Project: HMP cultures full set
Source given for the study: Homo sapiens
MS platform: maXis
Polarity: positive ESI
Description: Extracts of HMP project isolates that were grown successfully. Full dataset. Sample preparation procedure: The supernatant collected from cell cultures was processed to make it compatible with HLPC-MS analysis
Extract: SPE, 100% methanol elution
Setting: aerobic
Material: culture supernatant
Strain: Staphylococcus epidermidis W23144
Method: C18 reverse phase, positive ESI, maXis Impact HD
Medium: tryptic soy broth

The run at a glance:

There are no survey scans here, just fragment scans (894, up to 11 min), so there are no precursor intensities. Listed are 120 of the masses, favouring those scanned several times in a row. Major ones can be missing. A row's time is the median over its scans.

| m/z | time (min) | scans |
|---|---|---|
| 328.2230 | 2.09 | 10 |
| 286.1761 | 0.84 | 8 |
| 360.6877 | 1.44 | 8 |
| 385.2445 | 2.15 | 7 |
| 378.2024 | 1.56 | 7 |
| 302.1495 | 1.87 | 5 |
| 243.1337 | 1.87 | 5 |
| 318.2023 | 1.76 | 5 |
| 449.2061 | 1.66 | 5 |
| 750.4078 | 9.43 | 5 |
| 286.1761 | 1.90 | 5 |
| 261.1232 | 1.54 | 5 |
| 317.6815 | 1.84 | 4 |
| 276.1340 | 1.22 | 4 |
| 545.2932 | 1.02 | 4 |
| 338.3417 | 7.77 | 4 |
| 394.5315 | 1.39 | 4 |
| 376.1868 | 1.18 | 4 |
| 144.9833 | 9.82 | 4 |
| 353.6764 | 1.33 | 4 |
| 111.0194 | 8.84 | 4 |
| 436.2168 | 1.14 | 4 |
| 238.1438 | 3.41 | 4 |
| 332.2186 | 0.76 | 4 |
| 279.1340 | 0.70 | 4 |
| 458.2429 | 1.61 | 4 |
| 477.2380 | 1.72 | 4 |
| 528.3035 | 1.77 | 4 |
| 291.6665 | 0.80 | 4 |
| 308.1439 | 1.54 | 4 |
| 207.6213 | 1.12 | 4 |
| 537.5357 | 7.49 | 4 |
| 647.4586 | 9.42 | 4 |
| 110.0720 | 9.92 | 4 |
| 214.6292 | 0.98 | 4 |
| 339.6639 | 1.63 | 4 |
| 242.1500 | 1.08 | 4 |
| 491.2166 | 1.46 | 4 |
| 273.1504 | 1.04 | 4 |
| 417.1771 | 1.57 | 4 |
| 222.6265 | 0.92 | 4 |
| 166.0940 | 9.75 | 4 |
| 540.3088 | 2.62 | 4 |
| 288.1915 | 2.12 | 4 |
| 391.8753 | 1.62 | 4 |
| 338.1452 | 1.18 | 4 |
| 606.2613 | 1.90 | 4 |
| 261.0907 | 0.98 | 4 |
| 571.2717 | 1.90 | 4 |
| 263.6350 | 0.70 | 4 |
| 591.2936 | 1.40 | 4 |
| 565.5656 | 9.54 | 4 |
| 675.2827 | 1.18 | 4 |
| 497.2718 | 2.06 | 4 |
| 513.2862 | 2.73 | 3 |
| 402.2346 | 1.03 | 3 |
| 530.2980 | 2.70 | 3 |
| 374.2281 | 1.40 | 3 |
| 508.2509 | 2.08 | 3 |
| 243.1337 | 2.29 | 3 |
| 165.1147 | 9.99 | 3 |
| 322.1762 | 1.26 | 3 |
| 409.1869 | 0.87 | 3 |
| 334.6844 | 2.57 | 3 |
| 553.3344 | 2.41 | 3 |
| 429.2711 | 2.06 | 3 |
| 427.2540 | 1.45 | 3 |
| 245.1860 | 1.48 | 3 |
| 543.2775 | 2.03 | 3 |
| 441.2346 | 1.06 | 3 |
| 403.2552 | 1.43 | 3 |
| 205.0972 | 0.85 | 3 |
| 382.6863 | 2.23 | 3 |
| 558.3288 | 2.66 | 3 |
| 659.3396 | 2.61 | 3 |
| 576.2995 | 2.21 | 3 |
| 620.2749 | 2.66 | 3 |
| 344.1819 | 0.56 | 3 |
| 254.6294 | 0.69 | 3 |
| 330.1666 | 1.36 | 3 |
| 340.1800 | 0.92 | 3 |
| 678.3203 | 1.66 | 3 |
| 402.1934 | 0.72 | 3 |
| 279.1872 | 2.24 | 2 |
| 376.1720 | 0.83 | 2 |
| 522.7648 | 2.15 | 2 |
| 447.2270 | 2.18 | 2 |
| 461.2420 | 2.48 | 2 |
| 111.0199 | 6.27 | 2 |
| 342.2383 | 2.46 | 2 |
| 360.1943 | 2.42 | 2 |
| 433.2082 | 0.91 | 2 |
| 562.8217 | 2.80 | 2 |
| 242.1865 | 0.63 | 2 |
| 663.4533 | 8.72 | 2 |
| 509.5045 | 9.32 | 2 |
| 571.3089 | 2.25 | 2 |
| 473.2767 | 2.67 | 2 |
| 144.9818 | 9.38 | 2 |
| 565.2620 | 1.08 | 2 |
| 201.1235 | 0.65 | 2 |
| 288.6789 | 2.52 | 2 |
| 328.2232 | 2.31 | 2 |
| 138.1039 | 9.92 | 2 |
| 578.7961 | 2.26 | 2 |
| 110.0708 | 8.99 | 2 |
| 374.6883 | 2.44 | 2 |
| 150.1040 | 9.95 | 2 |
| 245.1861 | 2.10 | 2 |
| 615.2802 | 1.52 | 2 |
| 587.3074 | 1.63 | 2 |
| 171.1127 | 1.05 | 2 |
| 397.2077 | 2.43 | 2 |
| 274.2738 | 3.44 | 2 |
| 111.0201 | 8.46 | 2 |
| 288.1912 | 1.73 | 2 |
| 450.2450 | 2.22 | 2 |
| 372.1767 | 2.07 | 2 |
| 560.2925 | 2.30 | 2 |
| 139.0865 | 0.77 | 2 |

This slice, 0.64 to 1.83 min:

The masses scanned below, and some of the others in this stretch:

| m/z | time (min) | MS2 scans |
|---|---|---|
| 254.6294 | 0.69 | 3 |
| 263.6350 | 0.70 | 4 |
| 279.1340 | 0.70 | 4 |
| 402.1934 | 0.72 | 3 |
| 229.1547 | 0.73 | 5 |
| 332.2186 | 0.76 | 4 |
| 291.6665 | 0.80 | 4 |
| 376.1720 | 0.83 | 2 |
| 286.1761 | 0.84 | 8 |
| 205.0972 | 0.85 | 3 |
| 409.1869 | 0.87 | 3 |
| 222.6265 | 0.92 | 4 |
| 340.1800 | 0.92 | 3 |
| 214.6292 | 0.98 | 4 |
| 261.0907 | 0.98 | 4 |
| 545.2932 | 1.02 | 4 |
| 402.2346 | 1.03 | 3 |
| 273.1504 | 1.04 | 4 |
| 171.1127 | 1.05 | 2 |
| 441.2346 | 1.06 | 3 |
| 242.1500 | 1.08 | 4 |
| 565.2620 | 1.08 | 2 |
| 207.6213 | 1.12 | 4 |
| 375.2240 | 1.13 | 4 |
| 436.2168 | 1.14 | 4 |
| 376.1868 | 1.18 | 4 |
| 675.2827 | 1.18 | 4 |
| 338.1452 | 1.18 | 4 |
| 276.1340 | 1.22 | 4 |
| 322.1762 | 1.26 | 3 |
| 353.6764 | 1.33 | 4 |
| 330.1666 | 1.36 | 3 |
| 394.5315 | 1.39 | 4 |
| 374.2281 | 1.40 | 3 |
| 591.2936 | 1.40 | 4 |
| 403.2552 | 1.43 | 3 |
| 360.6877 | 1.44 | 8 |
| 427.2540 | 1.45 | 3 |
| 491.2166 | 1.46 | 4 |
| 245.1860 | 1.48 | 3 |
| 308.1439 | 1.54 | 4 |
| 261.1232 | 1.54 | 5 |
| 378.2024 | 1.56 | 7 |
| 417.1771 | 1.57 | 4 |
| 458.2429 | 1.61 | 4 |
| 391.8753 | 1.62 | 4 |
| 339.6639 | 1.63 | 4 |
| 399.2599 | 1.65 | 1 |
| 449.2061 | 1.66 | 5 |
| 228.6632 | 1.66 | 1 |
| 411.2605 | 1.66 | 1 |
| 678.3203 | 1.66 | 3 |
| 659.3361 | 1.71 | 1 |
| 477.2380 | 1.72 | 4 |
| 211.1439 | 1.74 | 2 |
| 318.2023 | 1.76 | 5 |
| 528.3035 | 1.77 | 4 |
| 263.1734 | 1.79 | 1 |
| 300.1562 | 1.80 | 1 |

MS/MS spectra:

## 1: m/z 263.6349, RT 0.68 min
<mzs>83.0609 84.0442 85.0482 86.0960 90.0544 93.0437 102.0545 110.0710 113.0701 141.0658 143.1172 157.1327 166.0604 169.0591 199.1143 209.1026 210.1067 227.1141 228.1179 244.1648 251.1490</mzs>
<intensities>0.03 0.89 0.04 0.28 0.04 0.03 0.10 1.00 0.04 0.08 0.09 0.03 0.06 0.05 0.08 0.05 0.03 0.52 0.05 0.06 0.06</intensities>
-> No confident formula. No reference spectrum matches.

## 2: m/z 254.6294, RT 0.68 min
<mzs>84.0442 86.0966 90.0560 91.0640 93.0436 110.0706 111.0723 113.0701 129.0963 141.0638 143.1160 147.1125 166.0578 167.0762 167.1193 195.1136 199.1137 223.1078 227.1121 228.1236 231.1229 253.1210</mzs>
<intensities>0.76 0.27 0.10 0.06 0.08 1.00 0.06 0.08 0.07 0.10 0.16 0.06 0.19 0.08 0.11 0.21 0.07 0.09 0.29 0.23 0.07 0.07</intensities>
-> No confident formula. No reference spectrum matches.

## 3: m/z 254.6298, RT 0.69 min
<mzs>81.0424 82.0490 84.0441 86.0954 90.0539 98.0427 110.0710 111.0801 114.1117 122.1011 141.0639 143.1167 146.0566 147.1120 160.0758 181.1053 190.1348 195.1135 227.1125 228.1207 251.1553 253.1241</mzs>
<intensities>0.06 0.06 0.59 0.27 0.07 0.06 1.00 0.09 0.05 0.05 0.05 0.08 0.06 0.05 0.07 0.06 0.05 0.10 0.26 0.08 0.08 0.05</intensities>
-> No confident formula. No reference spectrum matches.

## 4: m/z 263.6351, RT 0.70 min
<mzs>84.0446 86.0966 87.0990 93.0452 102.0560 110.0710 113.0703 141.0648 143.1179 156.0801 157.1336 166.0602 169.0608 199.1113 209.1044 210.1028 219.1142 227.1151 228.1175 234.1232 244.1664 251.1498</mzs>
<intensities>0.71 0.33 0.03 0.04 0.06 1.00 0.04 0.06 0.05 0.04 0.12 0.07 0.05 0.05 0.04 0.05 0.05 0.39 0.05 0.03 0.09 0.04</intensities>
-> No confident formula. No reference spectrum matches.

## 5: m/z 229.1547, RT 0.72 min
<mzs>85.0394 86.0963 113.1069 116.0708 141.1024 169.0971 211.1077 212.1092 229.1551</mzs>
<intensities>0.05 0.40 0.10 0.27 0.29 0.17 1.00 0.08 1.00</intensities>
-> Composition C11H21N2O3+; not identified further. Likely class: Carboxylic acids and derivatives.
Assigned peaks: 229.1551 = precursor; 169.0971 = C8H13N2O2+ (loss of C3H8O); 141.1024 = C7H13N2O+ (loss of C4H8O2); 116.0708 = C5H10NO2+; 113.1069 = C6H13N2+; 86.0963 = C5H12N+; 85.0394 = C3H5N2O+

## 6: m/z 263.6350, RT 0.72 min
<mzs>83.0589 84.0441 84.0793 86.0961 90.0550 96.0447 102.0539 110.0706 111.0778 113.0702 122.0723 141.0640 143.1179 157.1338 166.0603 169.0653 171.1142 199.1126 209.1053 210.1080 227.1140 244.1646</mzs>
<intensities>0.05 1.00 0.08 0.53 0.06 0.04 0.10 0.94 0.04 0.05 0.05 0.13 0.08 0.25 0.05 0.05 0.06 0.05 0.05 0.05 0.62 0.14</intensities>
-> No confident formula. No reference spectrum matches.

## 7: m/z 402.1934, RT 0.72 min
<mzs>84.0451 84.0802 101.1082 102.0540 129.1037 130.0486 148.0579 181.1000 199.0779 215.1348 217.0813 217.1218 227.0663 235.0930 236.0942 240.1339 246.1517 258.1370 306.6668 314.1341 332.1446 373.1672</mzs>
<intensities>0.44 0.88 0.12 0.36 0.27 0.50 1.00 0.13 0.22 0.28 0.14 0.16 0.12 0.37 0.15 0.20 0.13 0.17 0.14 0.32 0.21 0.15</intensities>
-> Tentative composition C20H25FN5O3+.
Assigned peaks: 373.1672 = C19H22FN4O3+ (loss of CH3N); 332.1446 = C20H17FN4+•; 314.1341 = C16H18N4O3+•; 246.1517 = C15H19FN2+•; 240.1339 = C11H18N3O3+; 235.0930 = C11H13N3O3+•; 199.0779 = C13H10FN+•; 181.1000 = C14H13+; 130.0486 = C5H8NO3+; 102.0540 = C4H8NO2+; 101.1082 = C5H13N2+; 84.0802 = C5H10N+; 84.0451 = C4H6NO+

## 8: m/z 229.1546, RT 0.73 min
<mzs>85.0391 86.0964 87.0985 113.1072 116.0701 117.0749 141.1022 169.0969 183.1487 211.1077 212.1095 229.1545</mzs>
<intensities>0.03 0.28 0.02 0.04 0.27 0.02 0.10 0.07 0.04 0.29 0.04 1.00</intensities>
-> Composition C11H21N2O3+; not identified further. Likely class: Carboxylic acids and derivatives.
Assigned peaks: 229.1545 = precursor; 183.1487 = C10H19N2O+ (loss of CH2O2); 169.0969 = C8H13N2O2+ (loss of C3H8O); 141.1022 = C7H13N2O+ (loss of C4H8O2); 116.0701 = C5H10NO2+; 113.1072 = C6H13N2+; 86.0964 = C5H12N+; 85.0391 = C3H5N2O+

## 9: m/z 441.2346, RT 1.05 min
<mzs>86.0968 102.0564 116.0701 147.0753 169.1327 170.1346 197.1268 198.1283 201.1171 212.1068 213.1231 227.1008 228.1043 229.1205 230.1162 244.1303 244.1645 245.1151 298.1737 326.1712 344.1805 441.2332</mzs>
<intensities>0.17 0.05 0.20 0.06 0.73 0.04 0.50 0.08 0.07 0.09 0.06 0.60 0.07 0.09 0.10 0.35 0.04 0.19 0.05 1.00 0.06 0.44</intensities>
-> Ion C20H33N4O7+, likely [M+H]+ of C20H32N4O7; structure open. Likely class: Polypeptides.
Assigned peaks: 441.2332 = precursor; 344.1805 = C15H26N3O6+ (loss of C5H7NO); 326.1712 = C15H24N3O5+; 298.1737 = C14H24N3O4+; 244.1645 = C11H22N3O3+; 230.1162 = C14H16NO2+; 229.1205 = C15H17O2+; 227.1008 = C10H15N2O4+; 213.1231 = C10H17N2O3+; 212.1068 = C14H14NO+; 197.1268 = C10H17N2O2+; 169.1327 = C9H17N2O+; 147.0753 = C5H11N2O3+; 116.0701 = C5H10NO2+; 86.0968 = C5H12N+
Possible structures for C20H32N4O7 [M+H]+ (probability): CC(C)C(NC(=O)C1CCCN1)C(=O)NC(CCC(=O)O)C(=O)N1CCCC1C(=O)O (in silico): 0.22; something else: 0.78

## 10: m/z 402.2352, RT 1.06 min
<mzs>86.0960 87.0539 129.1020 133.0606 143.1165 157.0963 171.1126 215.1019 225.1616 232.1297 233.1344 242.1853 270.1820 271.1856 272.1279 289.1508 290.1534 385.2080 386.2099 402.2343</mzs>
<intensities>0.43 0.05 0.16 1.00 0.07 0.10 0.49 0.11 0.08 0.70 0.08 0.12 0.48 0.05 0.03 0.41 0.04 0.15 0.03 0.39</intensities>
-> Ion C17H32N5O6+, likely [M+H]+ of C17H31N5O6; structure open. Likely class: Polypeptides.
Assigned peaks: 402.2343 = precursor; 385.2080 = C17H29N4O6+ (loss of NH3); 289.1508 = C11H21N4O5+; 242.1853 = C12H24N3O2+; 215.1019 = C9H15N2O4+; 171.1126 = C8H15N2O2+; 157.0963 = C7H13N2O2+; 133.0606 = C4H9N2O3+; 129.1020 = C6H13N2O+; 86.0960 = C5H12N+
Possible structures for C17H31N5O6 [M+H]+ (probability): CCC(C)C(N)C(=O)NCC(=O)NC(C(=O)NC(CC(N)=O)C(=O)O)C(C)C (in silico): 0.07; CC(C)CC(N)C(=O)NCC(=O)NC(C(=O)NC(CC(N)=O)C(=O)O)C(C)C (in silico): 0.05; something else: 0.88

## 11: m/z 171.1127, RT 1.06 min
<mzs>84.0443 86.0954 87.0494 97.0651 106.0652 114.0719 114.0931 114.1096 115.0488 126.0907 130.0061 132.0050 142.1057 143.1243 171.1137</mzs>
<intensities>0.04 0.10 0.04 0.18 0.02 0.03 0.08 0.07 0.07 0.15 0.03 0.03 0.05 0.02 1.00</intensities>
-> Ion C8H15N2O2+, likely [M+H]+ of C8H14N2O2; structure open. Likely class: Carboxylic acids and derivatives.
Assigned peaks: 171.1137 = precursor; 126.0907 = C7H12NO+ (loss of CH3NO); 115.0488 = C4H7N2O2+ (loss of C4H8); 106.0652 = C7H8N+; 97.0651 = C6H9O+ (loss of C2H6N2O); 86.0954 = C5H12N+ (loss of C3H3NO2); 84.0443 = C4H6NO+ (loss of C4H9NO)
Possible structures for C8H14N2O2 [M+H]+ (probability): Levetiracetam, CCC(C(N)=O)N1CCCC1=O: 0.30; 8-oxa-1,4-diazaspiro[5.5]undecan-3-one, O=C1CNC2(CCCOC2)CN1: 0.05; 9-oxa-1,4-diazaspiro[5.5]undecan-2-one, O=C1CNCC2(CCOCC2)N1: 0.03; something else: 0.62

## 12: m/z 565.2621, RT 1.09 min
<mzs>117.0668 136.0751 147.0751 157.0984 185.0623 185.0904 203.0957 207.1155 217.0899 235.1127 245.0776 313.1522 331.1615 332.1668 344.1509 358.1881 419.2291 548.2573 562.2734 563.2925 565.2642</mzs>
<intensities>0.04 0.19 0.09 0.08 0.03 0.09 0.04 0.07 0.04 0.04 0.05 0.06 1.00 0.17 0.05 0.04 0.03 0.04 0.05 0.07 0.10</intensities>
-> Ion C25H37N6O9+, likely [M+H]+ of C25H36N6O9; structure open. Likely class: Polypeptides.
Assigned peaks: 565.2642 = precursor; 331.1615 = C13H23N4O6+; 207.1155 = C16H15+; 147.0751 = C5H11N2O3+; 136.0751 = C8H10NO+
Possible structures for C25H36N6O9 [M+H]+ (probability): CC(N)C(=O)NC(Cc1ccc(O)cc1)C(=O)N1CCCC1C(=O)NC(CO)C(=O)NCC(=O)NC(C)C(=O)O (in silico): 0.10; CC(NC(=O)CNC(=O)C(CO)NC(=O)C1CCCN1C(=O)C(C)NC(=O)C(N)Cc1ccc(O)cc1)C(=O)O (in silico): 0.03; something else: 0.87

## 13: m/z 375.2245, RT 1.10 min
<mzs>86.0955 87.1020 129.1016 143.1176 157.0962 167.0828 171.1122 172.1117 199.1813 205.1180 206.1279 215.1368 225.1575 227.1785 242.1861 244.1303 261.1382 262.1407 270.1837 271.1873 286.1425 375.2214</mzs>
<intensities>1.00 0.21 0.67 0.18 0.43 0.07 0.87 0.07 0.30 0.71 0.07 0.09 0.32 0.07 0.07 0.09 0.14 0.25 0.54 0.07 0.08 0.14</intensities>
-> Ion C16H31N4O6+, likely [M+H]+ of C16H30N4O6; structure open. Likely class: Polypeptides.
Assigned peaks: 375.2214 = precursor; 242.1861 = C12H24N3O2+; 225.1575 = C12H21N2O2+; 215.1368 = C10H19N2O3+; 206.1279 = C11H16N3O+; 205.1180 = C8H17N2O4+; 199.1813 = C11H23N2O+; 172.1117 = C12H14N+; 171.1122 = C8H15N2O2+; 157.0962 = C7H13N2O2+; 143.1176 = C7H15N2O+; 129.1016 = C6H13N2O+; 86.0955 = C5H12N+
Possible structures for C16H30N4O6 [M+H]+ (probability): CCC(C)C(N)C(=O)NCC(=O)NC(C(=O)NC(CO)C(=O)O)C(C)C (in silico): 0.06; CC(C)CC(N)C(=O)NCC(=O)NC(C(=O)NC(CO)C(=O)O)C(C)C (in silico): 0.05; something else: 0.89

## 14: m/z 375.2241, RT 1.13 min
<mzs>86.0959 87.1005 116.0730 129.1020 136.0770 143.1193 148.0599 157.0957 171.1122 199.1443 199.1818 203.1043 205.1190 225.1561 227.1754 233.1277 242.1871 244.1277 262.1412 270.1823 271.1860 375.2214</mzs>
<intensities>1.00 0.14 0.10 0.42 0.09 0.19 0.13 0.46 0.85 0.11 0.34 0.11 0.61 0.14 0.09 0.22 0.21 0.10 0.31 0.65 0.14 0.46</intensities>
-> Ion C16H31N4O6+, likely [M+H]+ of C16H30N4O6; structure open. Likely class: Polypeptides.
Assigned peaks: 375.2214 = precursor; 244.1277 = C10H18N3O4+; 233.1277 = C13H17N2O2+; 227.1754 = C12H23N2O2+; 225.1561 = C7H21N4O4+; 205.1190 = C8H17N2O4+; 203.1043 = C11H13N3O+•; 199.1443 = C10H19N2O2+; 171.1122 = C8H15N2O2+; 157.0957 = C7H13N2O2+; 148.0599 = C5H10NO4+; 129.1020 = C6H13N2O+; 86.0959 = C5H12N+

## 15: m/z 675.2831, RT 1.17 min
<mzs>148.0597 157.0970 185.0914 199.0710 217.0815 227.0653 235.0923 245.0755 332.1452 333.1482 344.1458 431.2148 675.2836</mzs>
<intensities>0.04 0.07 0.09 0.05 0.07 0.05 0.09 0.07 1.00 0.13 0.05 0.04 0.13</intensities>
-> Ion C27H43N6O14+, likely [M+H]+ of C27H42N6O14; structure open. Likely class: Polypeptides.
Assigned peaks: 675.2836 = precursor; 332.1452 = C13H22N3O7+; 245.0755 = C9H13N2O6+; 185.0914 = C8H13N2O3+; 157.0970 = C7H13N2O2+

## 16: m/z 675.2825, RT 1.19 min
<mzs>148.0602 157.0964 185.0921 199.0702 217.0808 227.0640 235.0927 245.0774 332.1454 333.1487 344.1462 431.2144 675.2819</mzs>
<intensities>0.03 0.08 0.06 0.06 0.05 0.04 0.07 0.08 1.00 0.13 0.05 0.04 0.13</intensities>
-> Ion C27H43N6O14+, likely [M+H]+ of C27H42N6O14; structure open. Likely class: Polypeptides.
Assigned peaks: 675.2819 = precursor; 332.1454 = C13H22N3O7+; 217.0808 = C8H13N2O5+; 199.0702 = C8H11N2O4+; 185.0921 = C8H13N2O3+; 157.0964 = C7H13N2O2+

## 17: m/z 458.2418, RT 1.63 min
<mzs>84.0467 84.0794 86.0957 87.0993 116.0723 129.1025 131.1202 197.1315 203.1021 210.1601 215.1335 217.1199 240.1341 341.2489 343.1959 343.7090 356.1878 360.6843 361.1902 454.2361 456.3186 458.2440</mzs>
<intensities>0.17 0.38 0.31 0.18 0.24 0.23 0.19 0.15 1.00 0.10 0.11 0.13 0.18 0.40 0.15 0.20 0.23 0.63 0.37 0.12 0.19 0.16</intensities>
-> Fragments with one fitting formula: 129.1025 C6H13N2O+, 86.0957 C5H12N+, 84.0794 C5H10N+. No confident formula. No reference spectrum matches.

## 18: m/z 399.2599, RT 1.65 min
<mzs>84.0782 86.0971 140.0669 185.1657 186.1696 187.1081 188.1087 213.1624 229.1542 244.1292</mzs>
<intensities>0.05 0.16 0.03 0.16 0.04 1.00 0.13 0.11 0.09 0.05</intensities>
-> Ion C19H35N4O5+, likely [M+H]+ of C19H34N4O5; structure open. Likely class: Polypeptides.
Assigned peaks: 244.1292 = C10H18N3O4+; 229.1542 = C11H21N2O3+; 213.1624 = C16H21+; 187.1081 = C8H15N2O3+; 185.1657 = C10H21N2O+; 86.0971 = C5H12N+
Possible structures for C19H34N4O5 [M+H]+ (probability): CCC(C)C(NC(=O)C(N)C(C)C)C(=O)N1CCCC1C(=O)NC(C)C(=O)O (in silico): 0.07; CC(C)CC(N)C(=O)NC(C(=O)N1CCCC1C(=O)NC(C)C(=O)O)C(C)C (in silico): 0.05; CCC(C)C(N)C(=O)NC(C(=O)N1CCCC1C(=O)NC(C)C(=O)O)C(C)C (in silico): 0.03; CC(C)CC(NC(=O)C(N)C(C)C)C(=O)N1CCCC1C(=O)NC(C)C(=O)O (in silico): 0.03; something else: 0.82

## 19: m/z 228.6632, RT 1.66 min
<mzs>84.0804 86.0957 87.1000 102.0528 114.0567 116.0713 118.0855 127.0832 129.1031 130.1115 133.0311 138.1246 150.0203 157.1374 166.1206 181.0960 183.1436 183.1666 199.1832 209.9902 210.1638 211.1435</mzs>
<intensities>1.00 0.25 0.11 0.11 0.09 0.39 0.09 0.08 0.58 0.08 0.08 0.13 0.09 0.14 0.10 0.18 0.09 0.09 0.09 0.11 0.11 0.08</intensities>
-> No confident formula. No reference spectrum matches.

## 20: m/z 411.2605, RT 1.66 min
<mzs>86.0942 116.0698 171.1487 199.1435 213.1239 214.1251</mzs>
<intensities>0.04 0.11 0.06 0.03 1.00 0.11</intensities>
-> Likely CC(C)C(N)C(=O)NC(C(=O)N1CCCC1C(=O)N1CCCC1C(=O)O)C(C)C or a close isomer (C20H34N4O5, [M+H]+). Likely class: Polypeptides.
Assigned peaks: 213.1239 = C10H17N2O3+; 171.1487 = C9H19N2O+; 116.0698 = C5H10NO2+

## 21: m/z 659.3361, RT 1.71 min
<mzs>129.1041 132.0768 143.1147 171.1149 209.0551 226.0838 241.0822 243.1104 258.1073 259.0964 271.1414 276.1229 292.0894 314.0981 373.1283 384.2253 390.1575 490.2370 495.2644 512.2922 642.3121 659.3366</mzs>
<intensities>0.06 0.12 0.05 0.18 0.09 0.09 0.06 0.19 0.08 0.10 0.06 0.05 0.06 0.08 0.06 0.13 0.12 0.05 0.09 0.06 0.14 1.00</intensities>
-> Ion C27H47N8O11+, likely [M+H]+ of C27H46N8O11; structure open. Likely class: Polypeptides.
Assigned peaks: 659.3366 = precursor; 642.3121 = C27H44N7O11+ (loss of NH3); 490.2370 = C21H36N3O10+; 390.1575 = C9H24N7O10+; 373.1283 = C9H21N6O10+; 132.0768 = C4H10N3O2+

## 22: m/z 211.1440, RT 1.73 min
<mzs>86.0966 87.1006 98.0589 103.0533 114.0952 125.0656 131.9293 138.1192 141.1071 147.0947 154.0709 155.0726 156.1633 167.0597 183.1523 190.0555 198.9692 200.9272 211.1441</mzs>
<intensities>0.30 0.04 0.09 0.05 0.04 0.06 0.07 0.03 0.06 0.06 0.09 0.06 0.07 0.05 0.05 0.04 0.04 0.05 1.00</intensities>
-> Ion C11H19N2O2+, likely [M+H]+ of C11H18N2O2; structure open.

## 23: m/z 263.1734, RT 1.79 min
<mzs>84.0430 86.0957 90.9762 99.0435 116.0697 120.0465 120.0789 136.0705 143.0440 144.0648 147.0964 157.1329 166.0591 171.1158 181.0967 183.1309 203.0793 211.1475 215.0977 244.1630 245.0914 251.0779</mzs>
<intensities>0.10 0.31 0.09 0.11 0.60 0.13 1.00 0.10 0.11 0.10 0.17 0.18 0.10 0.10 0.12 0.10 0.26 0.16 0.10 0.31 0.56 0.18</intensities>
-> Tentative composition C15H23N2O2+. A better scan would help confirm this. Much of the strong signal is not assigned to this ion.

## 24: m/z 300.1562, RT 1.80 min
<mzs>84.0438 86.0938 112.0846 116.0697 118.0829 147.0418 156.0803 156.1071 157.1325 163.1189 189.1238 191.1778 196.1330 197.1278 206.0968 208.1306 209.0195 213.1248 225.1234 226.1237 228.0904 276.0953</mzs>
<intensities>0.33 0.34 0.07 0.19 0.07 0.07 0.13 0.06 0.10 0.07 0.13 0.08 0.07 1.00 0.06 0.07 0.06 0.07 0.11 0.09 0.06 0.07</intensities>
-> Losses from the precursor: C2H5NO2 to 225.1234. Fragments with one fitting formula: 116.0697 C5H10NO2+, 84.0438 C4H6NO+. No confident formula. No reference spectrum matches.

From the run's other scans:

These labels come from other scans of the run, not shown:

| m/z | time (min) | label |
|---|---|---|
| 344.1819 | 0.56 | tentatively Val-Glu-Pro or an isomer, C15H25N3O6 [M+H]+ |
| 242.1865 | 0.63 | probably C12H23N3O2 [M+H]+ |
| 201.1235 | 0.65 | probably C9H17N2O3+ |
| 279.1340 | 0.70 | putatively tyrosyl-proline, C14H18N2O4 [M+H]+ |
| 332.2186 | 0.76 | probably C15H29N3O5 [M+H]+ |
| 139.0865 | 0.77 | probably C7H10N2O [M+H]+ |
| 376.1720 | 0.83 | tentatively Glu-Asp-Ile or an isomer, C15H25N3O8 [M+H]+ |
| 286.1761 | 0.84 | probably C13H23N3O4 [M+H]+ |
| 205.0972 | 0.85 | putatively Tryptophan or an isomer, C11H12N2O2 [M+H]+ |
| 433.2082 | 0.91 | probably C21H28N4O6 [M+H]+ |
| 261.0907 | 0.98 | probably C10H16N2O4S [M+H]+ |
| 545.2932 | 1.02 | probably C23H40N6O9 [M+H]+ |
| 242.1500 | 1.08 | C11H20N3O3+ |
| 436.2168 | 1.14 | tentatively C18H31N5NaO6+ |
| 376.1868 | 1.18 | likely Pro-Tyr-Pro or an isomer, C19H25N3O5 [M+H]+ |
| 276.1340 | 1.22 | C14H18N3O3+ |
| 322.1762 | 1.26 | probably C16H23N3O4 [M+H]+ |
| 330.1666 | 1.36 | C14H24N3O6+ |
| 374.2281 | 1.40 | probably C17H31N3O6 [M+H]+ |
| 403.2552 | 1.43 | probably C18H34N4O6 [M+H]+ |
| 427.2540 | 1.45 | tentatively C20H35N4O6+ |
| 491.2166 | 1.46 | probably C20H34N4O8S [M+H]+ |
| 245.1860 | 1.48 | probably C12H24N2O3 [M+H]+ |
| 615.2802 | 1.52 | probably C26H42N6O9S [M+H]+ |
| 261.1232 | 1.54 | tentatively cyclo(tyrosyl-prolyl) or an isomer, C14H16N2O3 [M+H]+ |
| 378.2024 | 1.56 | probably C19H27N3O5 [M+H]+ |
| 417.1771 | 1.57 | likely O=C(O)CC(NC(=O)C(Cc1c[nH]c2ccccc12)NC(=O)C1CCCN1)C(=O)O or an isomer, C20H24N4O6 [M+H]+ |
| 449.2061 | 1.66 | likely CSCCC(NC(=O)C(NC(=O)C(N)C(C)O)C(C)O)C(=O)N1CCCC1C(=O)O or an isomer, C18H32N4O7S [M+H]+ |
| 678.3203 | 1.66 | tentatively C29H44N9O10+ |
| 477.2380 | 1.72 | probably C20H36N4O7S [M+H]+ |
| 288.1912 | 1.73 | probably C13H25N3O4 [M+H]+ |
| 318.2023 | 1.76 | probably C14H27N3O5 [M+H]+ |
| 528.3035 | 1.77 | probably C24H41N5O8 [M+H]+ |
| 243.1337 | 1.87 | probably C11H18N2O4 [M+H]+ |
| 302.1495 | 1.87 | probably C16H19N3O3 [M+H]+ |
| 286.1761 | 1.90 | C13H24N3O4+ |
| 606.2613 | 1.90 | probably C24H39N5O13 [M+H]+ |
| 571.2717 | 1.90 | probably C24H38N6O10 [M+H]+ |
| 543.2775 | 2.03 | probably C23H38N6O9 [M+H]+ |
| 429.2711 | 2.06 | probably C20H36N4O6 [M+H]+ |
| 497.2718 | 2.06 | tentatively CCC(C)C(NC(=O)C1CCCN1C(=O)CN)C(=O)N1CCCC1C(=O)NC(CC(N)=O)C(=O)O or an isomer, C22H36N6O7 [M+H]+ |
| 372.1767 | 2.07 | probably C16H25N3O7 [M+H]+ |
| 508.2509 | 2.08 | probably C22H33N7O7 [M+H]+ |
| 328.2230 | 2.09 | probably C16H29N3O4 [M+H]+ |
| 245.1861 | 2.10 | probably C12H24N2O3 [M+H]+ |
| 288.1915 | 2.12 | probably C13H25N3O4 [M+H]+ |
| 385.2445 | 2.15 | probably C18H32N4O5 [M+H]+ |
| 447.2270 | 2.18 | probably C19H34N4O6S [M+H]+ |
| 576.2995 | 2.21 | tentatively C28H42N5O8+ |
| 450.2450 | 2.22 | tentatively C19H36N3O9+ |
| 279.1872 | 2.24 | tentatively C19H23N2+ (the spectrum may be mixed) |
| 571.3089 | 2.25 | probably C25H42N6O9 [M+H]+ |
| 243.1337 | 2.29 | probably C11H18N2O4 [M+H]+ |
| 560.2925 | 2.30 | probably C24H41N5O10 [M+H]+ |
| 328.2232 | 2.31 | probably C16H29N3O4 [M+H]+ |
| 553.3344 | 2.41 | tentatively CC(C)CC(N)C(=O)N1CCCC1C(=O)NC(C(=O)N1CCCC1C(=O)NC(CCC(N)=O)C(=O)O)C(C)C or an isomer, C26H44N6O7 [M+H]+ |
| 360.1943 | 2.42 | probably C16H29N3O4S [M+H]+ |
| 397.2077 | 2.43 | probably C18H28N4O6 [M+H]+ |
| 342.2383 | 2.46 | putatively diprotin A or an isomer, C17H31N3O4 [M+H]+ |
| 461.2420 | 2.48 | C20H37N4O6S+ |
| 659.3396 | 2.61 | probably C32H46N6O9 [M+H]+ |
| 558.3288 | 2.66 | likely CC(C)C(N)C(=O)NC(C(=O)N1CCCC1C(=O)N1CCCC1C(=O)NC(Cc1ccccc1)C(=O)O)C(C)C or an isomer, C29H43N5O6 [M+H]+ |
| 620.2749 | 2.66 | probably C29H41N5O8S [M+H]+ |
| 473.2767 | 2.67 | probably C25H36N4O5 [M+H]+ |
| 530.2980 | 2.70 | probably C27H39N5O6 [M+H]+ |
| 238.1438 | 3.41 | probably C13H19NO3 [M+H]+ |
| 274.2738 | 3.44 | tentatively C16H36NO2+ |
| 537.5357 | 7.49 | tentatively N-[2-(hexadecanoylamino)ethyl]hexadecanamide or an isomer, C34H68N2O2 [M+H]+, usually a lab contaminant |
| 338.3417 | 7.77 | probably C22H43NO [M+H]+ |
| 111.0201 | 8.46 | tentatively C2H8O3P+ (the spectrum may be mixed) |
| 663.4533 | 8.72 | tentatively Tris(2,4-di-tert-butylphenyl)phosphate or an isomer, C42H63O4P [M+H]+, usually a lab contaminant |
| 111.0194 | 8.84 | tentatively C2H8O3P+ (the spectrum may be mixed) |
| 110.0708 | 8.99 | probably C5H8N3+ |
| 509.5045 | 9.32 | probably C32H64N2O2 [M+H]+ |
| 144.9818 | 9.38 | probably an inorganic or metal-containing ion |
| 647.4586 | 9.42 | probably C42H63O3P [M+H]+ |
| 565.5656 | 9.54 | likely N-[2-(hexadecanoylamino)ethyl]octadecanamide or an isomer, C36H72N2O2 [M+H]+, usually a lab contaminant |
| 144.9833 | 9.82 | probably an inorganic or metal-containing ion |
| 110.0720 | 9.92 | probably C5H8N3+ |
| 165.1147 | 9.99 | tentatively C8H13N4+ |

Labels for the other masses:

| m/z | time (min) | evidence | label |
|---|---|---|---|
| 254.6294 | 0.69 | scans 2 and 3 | not assigned |
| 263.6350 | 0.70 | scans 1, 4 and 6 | not assigned |
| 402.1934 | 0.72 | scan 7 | tentatively C20H25FN5O3+ |
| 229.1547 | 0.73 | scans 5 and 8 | C11H21N2O3+ |
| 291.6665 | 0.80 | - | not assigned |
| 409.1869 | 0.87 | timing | probably [2M+H]+ of the molecule that gives 205.0972 (putatively Tryptophan or an isomer) |
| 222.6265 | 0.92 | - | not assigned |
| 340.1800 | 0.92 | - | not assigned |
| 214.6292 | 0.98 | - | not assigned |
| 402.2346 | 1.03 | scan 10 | probably C17H31N5O6 [M+H]+ |
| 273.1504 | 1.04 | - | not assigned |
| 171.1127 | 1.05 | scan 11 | probably C8H14N2O2 [M+H]+ |
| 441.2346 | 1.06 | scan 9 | probably C20H32N4O7 [M+H]+ |
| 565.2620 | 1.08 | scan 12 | probably C25H36N6O9 [M+H]+ |
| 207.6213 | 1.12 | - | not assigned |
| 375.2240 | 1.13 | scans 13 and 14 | probably C16H30N4O6 [M+H]+ |
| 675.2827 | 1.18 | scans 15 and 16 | probably C27H42N6O14 [M+H]+ |
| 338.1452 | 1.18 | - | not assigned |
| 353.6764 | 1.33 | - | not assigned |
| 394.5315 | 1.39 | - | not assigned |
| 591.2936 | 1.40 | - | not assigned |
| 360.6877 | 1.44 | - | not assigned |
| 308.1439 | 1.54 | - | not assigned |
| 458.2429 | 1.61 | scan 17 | not assigned |
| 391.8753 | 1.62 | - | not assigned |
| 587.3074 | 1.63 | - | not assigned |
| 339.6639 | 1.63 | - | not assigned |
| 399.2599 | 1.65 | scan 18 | probably C19H34N4O5 [M+H]+ |
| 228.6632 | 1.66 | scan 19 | not assigned |
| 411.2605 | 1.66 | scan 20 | likely CC(C)C(N)C(=O)NC(C(=O)N1CCCC1C(=O)N1CCCC1C(=O)O)C(C)C or an isomer, C20H34N4O5 [M+H]+ |
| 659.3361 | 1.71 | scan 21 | probably C27H46N8O11 [M+H]+ |
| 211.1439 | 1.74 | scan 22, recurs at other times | probably C11H18N2O2 [M+H]+ (perhaps background, or a peak's tail) |
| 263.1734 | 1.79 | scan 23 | tentatively C15H23N2O2+ (the spectrum may be mixed) |
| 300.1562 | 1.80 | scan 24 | not assigned |
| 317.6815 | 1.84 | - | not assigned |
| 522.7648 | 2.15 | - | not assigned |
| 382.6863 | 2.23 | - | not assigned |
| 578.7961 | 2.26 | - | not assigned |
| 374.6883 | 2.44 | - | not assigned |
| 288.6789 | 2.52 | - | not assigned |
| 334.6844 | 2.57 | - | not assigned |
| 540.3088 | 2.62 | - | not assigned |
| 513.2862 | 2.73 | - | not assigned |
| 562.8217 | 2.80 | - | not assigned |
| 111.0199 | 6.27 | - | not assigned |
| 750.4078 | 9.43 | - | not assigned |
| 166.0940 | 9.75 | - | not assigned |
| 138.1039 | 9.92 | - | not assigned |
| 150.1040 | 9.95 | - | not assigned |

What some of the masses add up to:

- At 0.85 min, 2 masses probably come from one molecule, putatively Tryptophan or an isomer (C11H12N2O2): 205.0972 [M+H]+ and 409.1869 [2M+H]+.